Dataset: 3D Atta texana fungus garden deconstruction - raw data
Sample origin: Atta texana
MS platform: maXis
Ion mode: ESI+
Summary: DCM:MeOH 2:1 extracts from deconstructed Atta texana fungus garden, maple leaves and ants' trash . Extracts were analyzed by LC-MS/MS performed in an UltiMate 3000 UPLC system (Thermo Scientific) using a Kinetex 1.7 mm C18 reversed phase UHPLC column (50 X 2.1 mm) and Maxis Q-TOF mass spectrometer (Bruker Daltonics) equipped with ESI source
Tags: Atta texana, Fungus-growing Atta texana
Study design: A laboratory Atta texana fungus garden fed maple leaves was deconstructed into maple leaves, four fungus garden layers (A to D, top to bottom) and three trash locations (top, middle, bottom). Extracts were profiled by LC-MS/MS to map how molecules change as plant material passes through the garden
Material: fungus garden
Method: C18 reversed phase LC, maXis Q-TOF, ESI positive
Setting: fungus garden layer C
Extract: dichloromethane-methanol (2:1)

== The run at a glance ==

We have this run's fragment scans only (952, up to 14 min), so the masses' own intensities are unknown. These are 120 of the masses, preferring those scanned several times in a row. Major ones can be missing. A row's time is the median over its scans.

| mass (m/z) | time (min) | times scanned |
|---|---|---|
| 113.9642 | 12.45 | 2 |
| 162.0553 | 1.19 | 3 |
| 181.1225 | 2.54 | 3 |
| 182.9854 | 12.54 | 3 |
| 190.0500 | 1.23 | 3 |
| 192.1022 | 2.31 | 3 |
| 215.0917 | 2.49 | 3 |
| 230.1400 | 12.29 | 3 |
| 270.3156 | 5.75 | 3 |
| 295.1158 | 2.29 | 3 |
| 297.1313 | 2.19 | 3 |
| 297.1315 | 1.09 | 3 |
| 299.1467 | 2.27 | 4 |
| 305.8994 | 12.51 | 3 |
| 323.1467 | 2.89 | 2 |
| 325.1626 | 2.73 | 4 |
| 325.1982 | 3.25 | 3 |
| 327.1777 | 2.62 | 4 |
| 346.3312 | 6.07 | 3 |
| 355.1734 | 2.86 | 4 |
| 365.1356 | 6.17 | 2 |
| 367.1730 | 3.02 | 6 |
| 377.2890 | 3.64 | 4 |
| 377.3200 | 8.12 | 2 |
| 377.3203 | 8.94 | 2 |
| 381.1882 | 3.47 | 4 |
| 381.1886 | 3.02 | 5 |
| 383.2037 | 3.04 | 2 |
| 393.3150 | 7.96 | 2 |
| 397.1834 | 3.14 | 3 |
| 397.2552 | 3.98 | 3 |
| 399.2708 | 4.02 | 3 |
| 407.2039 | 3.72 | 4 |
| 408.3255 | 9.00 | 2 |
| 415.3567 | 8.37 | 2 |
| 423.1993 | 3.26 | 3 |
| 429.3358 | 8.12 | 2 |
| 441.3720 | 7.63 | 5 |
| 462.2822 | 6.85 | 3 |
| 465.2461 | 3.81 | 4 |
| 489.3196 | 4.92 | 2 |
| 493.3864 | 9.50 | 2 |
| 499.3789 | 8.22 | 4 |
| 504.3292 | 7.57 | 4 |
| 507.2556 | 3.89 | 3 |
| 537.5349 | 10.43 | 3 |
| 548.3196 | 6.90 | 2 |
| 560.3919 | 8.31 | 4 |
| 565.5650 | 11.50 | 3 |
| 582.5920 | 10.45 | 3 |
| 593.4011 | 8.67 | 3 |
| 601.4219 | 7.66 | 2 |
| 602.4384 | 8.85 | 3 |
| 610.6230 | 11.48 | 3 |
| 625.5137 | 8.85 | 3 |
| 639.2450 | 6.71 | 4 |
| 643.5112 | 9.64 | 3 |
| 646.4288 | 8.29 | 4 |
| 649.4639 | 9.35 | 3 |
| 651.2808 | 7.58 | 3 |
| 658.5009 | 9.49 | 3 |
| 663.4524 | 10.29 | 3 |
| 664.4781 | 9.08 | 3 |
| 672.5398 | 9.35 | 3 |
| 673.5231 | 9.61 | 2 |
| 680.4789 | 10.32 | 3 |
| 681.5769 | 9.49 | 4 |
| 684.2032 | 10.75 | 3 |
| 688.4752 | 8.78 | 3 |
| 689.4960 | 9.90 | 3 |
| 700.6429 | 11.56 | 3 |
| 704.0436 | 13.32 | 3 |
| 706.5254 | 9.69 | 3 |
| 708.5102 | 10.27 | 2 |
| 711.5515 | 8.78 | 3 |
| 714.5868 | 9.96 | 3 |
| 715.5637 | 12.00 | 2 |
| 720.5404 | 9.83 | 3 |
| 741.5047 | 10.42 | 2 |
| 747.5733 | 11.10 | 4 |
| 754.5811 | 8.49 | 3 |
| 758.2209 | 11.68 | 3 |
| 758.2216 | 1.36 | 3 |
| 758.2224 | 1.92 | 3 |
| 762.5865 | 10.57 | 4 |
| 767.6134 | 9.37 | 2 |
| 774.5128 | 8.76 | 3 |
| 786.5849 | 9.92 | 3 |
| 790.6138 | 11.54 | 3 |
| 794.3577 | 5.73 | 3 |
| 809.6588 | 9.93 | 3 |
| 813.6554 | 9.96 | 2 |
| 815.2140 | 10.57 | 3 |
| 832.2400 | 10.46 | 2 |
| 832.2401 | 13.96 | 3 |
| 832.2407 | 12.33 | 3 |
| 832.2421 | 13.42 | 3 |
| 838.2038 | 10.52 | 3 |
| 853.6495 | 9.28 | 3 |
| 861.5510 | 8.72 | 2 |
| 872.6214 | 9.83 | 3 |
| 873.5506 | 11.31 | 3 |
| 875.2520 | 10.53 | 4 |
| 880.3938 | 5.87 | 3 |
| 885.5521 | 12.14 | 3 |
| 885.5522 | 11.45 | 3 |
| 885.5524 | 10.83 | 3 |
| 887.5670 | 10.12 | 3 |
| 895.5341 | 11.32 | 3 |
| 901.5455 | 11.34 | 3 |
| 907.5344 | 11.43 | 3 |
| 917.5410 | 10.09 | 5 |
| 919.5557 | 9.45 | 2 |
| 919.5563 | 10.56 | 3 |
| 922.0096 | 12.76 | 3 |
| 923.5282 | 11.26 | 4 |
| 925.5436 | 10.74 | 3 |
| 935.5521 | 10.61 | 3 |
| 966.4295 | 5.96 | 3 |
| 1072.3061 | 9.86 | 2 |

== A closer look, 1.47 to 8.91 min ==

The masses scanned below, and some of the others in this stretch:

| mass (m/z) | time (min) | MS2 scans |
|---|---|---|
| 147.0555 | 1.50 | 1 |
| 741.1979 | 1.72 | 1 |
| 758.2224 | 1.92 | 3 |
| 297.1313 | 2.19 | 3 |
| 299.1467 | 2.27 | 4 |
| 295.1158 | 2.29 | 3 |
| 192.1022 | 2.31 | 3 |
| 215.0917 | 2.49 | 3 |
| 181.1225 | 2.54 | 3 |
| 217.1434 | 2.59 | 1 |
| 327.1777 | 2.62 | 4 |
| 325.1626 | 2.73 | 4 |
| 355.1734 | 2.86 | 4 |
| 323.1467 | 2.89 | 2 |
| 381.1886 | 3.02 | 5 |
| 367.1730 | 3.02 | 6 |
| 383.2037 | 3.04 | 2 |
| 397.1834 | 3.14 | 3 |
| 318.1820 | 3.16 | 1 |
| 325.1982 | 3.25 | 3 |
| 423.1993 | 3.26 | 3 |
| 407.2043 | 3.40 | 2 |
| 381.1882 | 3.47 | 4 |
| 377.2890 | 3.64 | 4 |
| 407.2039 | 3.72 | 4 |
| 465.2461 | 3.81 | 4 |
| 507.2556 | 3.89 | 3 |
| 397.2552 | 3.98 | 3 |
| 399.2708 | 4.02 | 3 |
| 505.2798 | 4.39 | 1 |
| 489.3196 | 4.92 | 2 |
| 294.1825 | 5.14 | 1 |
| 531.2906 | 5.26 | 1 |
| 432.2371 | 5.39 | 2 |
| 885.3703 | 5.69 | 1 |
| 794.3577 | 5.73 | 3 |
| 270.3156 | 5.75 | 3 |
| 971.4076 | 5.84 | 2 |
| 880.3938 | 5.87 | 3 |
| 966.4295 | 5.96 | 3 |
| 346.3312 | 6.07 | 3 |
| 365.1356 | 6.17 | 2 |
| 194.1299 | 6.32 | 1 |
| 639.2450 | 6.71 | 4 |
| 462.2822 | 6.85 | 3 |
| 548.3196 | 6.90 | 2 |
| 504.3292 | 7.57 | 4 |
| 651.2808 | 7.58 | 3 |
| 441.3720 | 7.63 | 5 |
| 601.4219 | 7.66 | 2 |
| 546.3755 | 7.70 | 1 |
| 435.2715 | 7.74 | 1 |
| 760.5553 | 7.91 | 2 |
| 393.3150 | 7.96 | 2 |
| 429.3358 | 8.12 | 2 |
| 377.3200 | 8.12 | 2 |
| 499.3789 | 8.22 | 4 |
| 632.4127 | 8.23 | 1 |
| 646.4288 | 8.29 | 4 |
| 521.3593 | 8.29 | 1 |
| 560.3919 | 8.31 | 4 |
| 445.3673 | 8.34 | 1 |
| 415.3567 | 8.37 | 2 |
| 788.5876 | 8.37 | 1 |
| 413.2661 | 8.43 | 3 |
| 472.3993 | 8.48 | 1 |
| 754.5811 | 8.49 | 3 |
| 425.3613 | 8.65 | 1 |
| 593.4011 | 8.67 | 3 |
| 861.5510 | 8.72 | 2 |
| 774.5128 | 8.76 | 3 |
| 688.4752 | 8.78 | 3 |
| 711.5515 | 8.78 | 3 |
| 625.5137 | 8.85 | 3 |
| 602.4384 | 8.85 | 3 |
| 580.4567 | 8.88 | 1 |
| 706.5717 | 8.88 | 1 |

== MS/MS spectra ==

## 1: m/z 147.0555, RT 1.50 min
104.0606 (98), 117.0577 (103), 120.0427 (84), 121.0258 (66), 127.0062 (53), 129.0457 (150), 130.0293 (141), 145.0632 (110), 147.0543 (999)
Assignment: Ion formula C8H7N2O+; adduct and structure open. This scan alone may not settle the call.

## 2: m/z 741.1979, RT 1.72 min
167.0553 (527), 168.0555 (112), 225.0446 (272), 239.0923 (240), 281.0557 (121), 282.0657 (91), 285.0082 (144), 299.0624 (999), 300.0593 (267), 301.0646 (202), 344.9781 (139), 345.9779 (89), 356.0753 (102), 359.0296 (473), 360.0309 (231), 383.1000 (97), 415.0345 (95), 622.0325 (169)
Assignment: Reads as siloxane background ion. This scan alone may not settle the call.

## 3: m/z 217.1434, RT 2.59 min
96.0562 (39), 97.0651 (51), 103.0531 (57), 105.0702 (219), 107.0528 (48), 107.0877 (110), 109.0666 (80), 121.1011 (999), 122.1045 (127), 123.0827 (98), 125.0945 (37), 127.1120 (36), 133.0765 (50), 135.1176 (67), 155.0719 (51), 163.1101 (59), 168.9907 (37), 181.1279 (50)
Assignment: Ion formula C11H21O4+; adduct and structure open. This scan alone may not settle the call.
Assigned peaks:
97.0651: C6H9O+ loss of C5H12O3
103.0531: C8H7+
105.0702: C8H9+
121.1011: C9H13+
135.1176: C10H15+

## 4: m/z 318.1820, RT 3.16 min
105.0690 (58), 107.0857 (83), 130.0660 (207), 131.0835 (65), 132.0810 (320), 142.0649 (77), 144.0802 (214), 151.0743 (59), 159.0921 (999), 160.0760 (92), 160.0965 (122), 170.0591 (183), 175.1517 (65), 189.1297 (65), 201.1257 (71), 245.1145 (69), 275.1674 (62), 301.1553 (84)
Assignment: Best ion formula, uncertain: C17H24N3O3+. Class: Carboxylic acids and derivatives.
Assigned peaks:
105.0690: C8H9+
107.0857: C8H11+
132.0810: C9H10N+ loss of C8H14N2O3
142.0649: C10H8N+ loss of C7H16N2O3
144.0802: C10H10N+ loss of C7H14N2O3
151.0743: C9H11O2+ loss of C8H13N3O
159.0921: C10H11N2+ loss of C7H13NO3
160.0760: C10H10NO+ loss of C7H14N2O2
170.0591: C11H8NO+ loss of C6H16N2O2
301.1553: C17H21N2O3+ loss of NH3
Candidates for C17H23N3O3 [M+H]+, with the chance of each:
0.14 CC(C)CC(NC(=O)C(N)Cc1c[nH]c2ccccc12)C(=O)O
0.09 tryptophylisoleucine, CCC(C)C(NC(=O)C(N)Cc1c[nH]c2ccccc12)C(=O)O
0.03 CC(C)(C)C(NC(=O)C(N)Cc1c[nH]c2ccccc12)C(=O)O
0.74 other

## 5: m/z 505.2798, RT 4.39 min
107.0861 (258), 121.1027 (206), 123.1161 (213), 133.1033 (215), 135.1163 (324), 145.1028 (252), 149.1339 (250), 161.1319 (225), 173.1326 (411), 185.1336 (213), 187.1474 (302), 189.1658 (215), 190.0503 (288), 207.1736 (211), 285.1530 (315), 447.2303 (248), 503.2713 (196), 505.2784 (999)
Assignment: Best ion formula, uncertain: C28H41O8+.

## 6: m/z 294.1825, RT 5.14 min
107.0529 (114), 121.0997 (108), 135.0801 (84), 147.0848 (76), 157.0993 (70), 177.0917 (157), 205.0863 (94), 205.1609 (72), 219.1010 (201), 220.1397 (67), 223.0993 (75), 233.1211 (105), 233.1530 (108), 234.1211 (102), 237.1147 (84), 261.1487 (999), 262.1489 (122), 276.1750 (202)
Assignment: Ranked ion formulas (unconfirmed): C13H29NO4P+, score 0.14. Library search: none.

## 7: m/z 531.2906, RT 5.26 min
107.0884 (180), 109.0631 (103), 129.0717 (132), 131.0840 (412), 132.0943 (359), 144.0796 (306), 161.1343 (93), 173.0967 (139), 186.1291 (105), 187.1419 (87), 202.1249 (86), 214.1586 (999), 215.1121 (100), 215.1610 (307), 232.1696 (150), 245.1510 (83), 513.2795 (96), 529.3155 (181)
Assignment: No confident formula. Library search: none.

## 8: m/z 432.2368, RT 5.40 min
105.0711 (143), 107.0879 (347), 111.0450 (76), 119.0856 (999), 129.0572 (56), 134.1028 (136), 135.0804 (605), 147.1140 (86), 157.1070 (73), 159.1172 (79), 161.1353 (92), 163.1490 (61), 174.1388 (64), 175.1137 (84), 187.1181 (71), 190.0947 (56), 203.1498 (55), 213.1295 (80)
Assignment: Ion formula C24H34NO6+; adduct and structure open. This scan alone may not settle the call.
Assigned peaks:
119.0856: C9H11+
135.0804: C9H11O+
159.1172: C12H15+
163.1490: C12H19+

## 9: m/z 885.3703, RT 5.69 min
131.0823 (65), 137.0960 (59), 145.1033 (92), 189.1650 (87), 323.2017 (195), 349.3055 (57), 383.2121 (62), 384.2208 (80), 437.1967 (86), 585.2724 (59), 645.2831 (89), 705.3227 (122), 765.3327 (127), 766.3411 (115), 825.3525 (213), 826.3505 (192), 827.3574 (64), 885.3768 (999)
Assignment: Mass differences fit C2H4O2 to 825.3525. Small ions: 137.0960 C9H13O+. No confident formula. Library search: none.

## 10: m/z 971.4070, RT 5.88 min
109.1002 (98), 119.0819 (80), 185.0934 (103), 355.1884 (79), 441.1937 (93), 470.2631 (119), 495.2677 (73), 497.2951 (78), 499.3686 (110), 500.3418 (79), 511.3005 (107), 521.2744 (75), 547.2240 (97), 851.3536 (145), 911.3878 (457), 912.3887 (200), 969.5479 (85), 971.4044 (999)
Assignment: Mass differences fit C2H4O2 to 911.3878. No confident formula. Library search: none.

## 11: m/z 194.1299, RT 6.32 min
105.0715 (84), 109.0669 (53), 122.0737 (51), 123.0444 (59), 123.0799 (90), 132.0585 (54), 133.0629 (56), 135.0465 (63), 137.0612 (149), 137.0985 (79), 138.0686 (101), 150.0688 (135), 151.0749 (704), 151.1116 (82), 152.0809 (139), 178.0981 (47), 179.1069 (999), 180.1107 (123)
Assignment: Mass differences fit C4H8 to 138.0686. Small ions: 151.1116 C10H15O+, 123.0444 C7H7O2+. Ranked ion formulas (unconfirmed): C8H21NO2P+, score 0.29. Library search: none.

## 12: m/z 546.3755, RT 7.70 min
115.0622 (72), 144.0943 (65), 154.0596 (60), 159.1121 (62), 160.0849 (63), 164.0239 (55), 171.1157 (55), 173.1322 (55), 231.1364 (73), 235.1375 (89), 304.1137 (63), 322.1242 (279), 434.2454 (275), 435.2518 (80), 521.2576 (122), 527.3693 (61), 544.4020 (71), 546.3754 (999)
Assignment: Small ions: 173.1322 C13H17+. No confident formula. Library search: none.

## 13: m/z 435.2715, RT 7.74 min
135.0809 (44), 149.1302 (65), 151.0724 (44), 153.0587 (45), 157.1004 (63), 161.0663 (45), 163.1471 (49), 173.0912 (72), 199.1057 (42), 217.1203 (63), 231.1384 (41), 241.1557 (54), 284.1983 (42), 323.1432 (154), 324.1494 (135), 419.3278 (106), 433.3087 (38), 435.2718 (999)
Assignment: Best ion formula, uncertain: C23H40NaO6+. This scan alone may not settle the call.

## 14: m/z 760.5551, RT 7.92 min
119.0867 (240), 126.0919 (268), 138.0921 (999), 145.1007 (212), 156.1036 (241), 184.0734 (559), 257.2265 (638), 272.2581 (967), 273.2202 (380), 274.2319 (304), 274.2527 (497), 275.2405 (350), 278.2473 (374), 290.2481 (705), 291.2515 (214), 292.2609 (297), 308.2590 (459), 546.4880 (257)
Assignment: Small ions: 145.1007 C11H13+, 126.0919 C7H12NO+. No confident formula. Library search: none.

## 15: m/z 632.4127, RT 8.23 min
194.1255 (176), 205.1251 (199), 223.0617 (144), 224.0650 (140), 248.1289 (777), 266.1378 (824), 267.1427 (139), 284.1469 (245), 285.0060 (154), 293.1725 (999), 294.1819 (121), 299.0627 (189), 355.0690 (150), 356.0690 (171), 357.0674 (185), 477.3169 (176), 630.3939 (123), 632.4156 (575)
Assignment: Best ion formula, uncertain: C36H58NO8+. This scan alone may not settle the call.

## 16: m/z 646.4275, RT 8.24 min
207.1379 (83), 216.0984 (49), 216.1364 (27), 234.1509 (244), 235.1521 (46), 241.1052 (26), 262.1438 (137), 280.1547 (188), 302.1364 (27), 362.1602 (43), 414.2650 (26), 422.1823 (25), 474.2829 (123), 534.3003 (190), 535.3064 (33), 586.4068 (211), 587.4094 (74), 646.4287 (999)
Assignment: Best ion formula, uncertain: C35H61NNaO8+. This scan alone may not settle the call.
Assigned peaks:
207.1379: C13H19O2+
216.0984: C11H15NNaO2+
216.1364: C12H19NNaO+
241.1052: C10H18NaO5+
262.1438: C15H20NO3+
280.1547: C15H22NO4+
302.1364: C15H21NNaO4+
474.2829: C25H41NNaO6+ loss of C10H20O2
586.4068: C33H57NNaO6+ loss of C2H4O2
646.4287: precursor

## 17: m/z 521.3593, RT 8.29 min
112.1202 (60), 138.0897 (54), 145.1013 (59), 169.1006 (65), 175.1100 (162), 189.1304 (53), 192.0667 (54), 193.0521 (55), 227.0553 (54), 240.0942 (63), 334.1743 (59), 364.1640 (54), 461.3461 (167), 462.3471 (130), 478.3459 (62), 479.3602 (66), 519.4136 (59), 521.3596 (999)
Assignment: Best ion formula, uncertain: C32H50NaO4+.

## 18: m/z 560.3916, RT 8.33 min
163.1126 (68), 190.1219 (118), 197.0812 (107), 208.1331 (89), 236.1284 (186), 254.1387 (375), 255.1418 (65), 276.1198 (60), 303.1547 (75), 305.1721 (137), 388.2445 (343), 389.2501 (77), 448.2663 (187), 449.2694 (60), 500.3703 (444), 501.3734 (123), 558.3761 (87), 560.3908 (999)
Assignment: C31H55NNaO6+; most likely C31H55NO6 as [M+Na]+. No structure assigned.
Assigned peaks:
163.1126: C11H15O+
190.1219: C12H16NO+
197.0812: C10H13O4+
208.1331: C12H18NO2+
236.1284: C13H18NO3+
254.1387: C13H20NO4+
276.1198: C13H19NNaO4+
305.1721: C16H26NaO4+
388.2445: C21H35NNaO4+ loss of C10H20O2
448.2663: C23H39NNaO6+ loss of C8H16
500.3703: C29H51NNaO4+ loss of C2H4O2
560.3908: precursor

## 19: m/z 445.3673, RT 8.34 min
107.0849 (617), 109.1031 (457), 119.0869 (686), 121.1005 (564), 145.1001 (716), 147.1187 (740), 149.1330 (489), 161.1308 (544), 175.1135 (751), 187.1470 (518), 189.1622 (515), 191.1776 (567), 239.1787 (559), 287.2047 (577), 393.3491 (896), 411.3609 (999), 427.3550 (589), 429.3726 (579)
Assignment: Best ion formula, uncertain: C29H49O3+. This scan alone may not settle the call.

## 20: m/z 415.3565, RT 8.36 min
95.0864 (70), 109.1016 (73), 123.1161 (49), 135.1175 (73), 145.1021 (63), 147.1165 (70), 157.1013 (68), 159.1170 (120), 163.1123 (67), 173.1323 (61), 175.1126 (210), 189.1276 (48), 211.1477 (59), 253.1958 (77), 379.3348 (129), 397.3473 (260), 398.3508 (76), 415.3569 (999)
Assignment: C28H47O2+; most likely C28H46O2 as [M+H]+. No structure assigned. Class: Steroids and steroid derivatives.
Assigned peaks:
95.0864: C7H11+
109.1016: C8H13+
123.1161: C9H15+
135.1175: C10H15+
147.1165: C11H15+
157.1013: C12H13+
159.1170: C12H15+
163.1123: C11H15O+
173.1323: C13H17+
189.1276: C13H17O+
211.1477: C16H19+
379.3348: C28H43+ loss of 2 H2O
397.3473: C28H45O+ loss of H2O
415.3569: precursor
Candidates for C28H46O2 [M+H]+, with the chance of each:
0.17 CC(C)C(C)CCC(C)C1CCC2C3C(C=O)=C4CC(O)CCC4(C)C3CCC12C
0.12 7-Ketocampesterol, CC(C)C(C)CCC(C)C1CCC2C3C(=O)C=C4CC(O)CCC4(C)C3CCC12C
0.03 CCC(CCCC1CCC2C3C(=O)C=C4CC(O)CCC4(C)C3CCC12C)C(C)C
0.68 other

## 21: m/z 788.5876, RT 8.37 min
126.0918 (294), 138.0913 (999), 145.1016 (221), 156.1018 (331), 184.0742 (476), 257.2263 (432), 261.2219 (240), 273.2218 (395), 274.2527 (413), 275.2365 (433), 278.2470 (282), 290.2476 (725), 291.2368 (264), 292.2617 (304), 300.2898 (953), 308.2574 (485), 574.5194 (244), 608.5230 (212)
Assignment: Mass differences fit C6H12O6 to 608.5230. Small ions: 156.1018 C8H14NO2+, 145.1016 C11H13+, 138.0913 C8H12NO+, 126.0918 C7H12NO+. No confident formula. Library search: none.

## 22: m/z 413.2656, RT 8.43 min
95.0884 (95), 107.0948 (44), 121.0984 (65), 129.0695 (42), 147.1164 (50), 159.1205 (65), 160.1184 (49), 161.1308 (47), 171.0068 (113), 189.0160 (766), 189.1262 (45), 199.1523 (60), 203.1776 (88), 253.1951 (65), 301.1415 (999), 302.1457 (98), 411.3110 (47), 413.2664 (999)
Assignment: Tentatively Dioctyl Phthalate, CCCCCCCCOC(=O)c1ccccc1C(=O)OCCCCCCCC or a related isomer (C24H38O4, [M+Na]+). Class: Benzene and substituted derivatives.
Assigned peaks:
129.0695: C10H9+
147.1164: C11H15+
189.0160: C8H6NaO4+
253.1951: C19H25+
301.1415: C16H22NaO4+ loss of C8H16
413.2664: precursor
Candidates for C24H38O4 [M+Na]+, with the chance of each:
0.34 Dioctyl Phthalate, CCCCCCCCOC(=O)c1ccccc1C(=O)OCCCCCCCC
0.30 Diisooctyl phthalate, CC(C)CCCCCOC(=O)c1ccccc1C(=O)OCCCCCC(C)C
0.05 CCCCCCC(C)OC(=O)c1ccccc1C(=O)OC(C)CCCCCC
0.31 other

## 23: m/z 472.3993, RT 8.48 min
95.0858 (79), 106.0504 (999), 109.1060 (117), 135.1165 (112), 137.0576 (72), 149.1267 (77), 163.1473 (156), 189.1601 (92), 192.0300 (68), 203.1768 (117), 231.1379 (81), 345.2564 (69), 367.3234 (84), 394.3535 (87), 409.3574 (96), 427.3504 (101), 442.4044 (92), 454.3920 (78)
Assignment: Best ion formula, uncertain: C27H54NO5+.
Assigned peaks:
95.0858: C7H11+
106.0504: C3H8NO3+
135.1165: C10H15+
163.1473: C12H19+
231.1379: C15H19O2+

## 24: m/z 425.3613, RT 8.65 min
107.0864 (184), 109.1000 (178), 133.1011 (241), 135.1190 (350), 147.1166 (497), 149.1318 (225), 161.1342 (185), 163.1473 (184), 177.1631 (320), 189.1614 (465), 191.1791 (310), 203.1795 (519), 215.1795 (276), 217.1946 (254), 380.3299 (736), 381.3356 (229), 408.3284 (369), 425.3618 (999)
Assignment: Small ions: 163.1473 C12H19+, 149.1318 C11H17+, 147.1166 C11H15+, 133.1011 C10H13+. Ranked ion formulas (unconfirmed): C26H49O4+, score 0.49. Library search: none.

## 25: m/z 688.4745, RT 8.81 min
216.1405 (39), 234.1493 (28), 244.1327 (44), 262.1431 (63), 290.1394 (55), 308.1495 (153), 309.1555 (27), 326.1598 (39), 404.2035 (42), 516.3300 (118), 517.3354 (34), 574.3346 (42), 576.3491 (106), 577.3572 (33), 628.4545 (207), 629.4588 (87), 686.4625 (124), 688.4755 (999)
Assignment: Mass differences fit C2H4O2 to 628.4545. Ranked ion formulas (unconfirmed): C33H71NO11P+, score 0.16; C38H67NNaO8+, score 0.08. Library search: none.

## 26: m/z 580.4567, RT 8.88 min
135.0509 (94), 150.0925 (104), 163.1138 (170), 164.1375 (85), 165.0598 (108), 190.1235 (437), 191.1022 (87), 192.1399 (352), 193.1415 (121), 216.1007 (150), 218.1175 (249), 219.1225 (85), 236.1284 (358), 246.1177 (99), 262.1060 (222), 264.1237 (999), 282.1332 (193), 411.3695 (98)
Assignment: Best ion formula, uncertain: C34H62NO6+.
Assigned peaks:
216.1007: C13H14NO2+
218.1175: C13H16NO2+
236.1284: C13H18NO3+
262.1060: C14H16NO4+
264.1237: C14H18NO4+
282.1332: C14H20NO5+

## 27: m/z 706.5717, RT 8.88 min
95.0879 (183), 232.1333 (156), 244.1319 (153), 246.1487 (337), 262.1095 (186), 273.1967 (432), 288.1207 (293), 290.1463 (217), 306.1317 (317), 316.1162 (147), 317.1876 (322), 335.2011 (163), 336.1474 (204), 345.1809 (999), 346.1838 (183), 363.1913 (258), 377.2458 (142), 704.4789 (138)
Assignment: C39H81NO7P+; most likely C39H80NO7P as [M+H]+. No structure assigned. Class: Glycerophospholipids. This scan alone may not settle the call.
Assigned peaks:
232.1333: C14H18NO2+
246.1487: C15H20NO2+
288.1207: C9H23NO7P+
317.1876: C16H30O4P+
345.1809: C17H30O5P+
363.1913: C17H32O6P+

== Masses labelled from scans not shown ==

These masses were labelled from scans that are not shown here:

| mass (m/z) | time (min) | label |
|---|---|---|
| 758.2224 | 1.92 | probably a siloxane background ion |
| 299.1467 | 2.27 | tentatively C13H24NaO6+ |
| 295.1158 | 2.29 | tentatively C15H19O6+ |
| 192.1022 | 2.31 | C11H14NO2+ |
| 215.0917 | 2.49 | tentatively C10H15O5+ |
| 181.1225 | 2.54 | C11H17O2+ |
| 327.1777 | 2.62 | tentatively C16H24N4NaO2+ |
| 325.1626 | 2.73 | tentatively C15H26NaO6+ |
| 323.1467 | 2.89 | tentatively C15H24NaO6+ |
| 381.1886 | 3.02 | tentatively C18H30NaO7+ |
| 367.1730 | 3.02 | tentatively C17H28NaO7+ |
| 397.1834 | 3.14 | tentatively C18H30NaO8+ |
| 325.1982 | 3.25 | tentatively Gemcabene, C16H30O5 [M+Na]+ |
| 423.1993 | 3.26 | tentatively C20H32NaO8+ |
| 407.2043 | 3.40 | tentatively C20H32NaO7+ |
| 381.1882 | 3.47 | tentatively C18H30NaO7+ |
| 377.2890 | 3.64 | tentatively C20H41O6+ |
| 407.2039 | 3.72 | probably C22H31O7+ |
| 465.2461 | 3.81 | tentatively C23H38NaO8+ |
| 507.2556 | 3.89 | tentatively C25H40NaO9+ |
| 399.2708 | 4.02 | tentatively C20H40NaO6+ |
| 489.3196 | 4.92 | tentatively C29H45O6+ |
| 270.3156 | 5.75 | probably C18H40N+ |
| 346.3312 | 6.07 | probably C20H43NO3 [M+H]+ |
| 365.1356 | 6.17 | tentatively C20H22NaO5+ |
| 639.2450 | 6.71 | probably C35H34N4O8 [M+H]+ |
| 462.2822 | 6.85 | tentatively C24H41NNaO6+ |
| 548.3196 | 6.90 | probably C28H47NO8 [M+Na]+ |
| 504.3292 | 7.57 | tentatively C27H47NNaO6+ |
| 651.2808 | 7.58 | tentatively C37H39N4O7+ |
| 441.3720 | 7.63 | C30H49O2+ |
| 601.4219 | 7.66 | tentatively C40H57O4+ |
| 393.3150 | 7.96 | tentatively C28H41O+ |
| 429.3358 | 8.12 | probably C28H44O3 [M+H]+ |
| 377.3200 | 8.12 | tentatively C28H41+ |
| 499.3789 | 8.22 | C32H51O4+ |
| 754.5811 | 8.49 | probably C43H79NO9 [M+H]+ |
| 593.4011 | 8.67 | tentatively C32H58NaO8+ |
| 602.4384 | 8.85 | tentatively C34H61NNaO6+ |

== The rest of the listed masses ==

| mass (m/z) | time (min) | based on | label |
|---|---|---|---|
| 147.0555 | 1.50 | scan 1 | probably C8H7N2O+ |
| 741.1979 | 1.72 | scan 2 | probably a siloxane background ion |
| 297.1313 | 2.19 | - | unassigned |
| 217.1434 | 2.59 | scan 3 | probably C11H21O4+ |
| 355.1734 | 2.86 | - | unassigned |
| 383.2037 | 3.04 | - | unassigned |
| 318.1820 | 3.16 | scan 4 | tentatively C17H24N3O3+ |
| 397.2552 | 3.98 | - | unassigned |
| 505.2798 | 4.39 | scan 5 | tentatively C28H41O8+ |
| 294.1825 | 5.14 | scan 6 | unassigned |
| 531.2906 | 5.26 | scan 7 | unassigned |
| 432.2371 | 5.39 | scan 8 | probably C24H34NO6+ |
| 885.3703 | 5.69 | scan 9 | unassigned |
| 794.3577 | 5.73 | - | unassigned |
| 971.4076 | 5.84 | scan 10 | unassigned |
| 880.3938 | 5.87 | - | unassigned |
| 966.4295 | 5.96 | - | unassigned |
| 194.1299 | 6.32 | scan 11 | unassigned |
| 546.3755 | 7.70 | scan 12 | unassigned |
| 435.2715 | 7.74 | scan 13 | tentatively C23H40NaO6+ |
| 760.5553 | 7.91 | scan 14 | unassigned |
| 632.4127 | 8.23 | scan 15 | tentatively C36H58NO8+ |
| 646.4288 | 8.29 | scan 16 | tentatively C35H61NNaO8+ |
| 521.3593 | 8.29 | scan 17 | tentatively C32H50NaO4+ |
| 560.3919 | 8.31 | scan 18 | probably C31H55NO6 [M+Na]+ |
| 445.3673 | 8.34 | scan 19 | tentatively C29H49O3+ |
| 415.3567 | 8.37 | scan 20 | probably C28H46O2 [M+H]+ |
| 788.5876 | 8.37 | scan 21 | unassigned |
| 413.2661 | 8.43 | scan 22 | tentatively Dioctyl Phthalate or an isomer, C24H38O4 [M+Na]+, usually a lab contaminant |
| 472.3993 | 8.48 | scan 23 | tentatively C27H54NO5+ |
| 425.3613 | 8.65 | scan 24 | unassigned |
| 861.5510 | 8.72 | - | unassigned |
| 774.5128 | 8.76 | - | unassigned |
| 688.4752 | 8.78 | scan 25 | unassigned |
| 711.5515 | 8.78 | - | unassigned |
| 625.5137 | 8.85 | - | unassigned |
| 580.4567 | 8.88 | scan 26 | tentatively C34H62NO6+ |
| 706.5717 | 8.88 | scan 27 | probably C39H80NO7P [M+H]+ |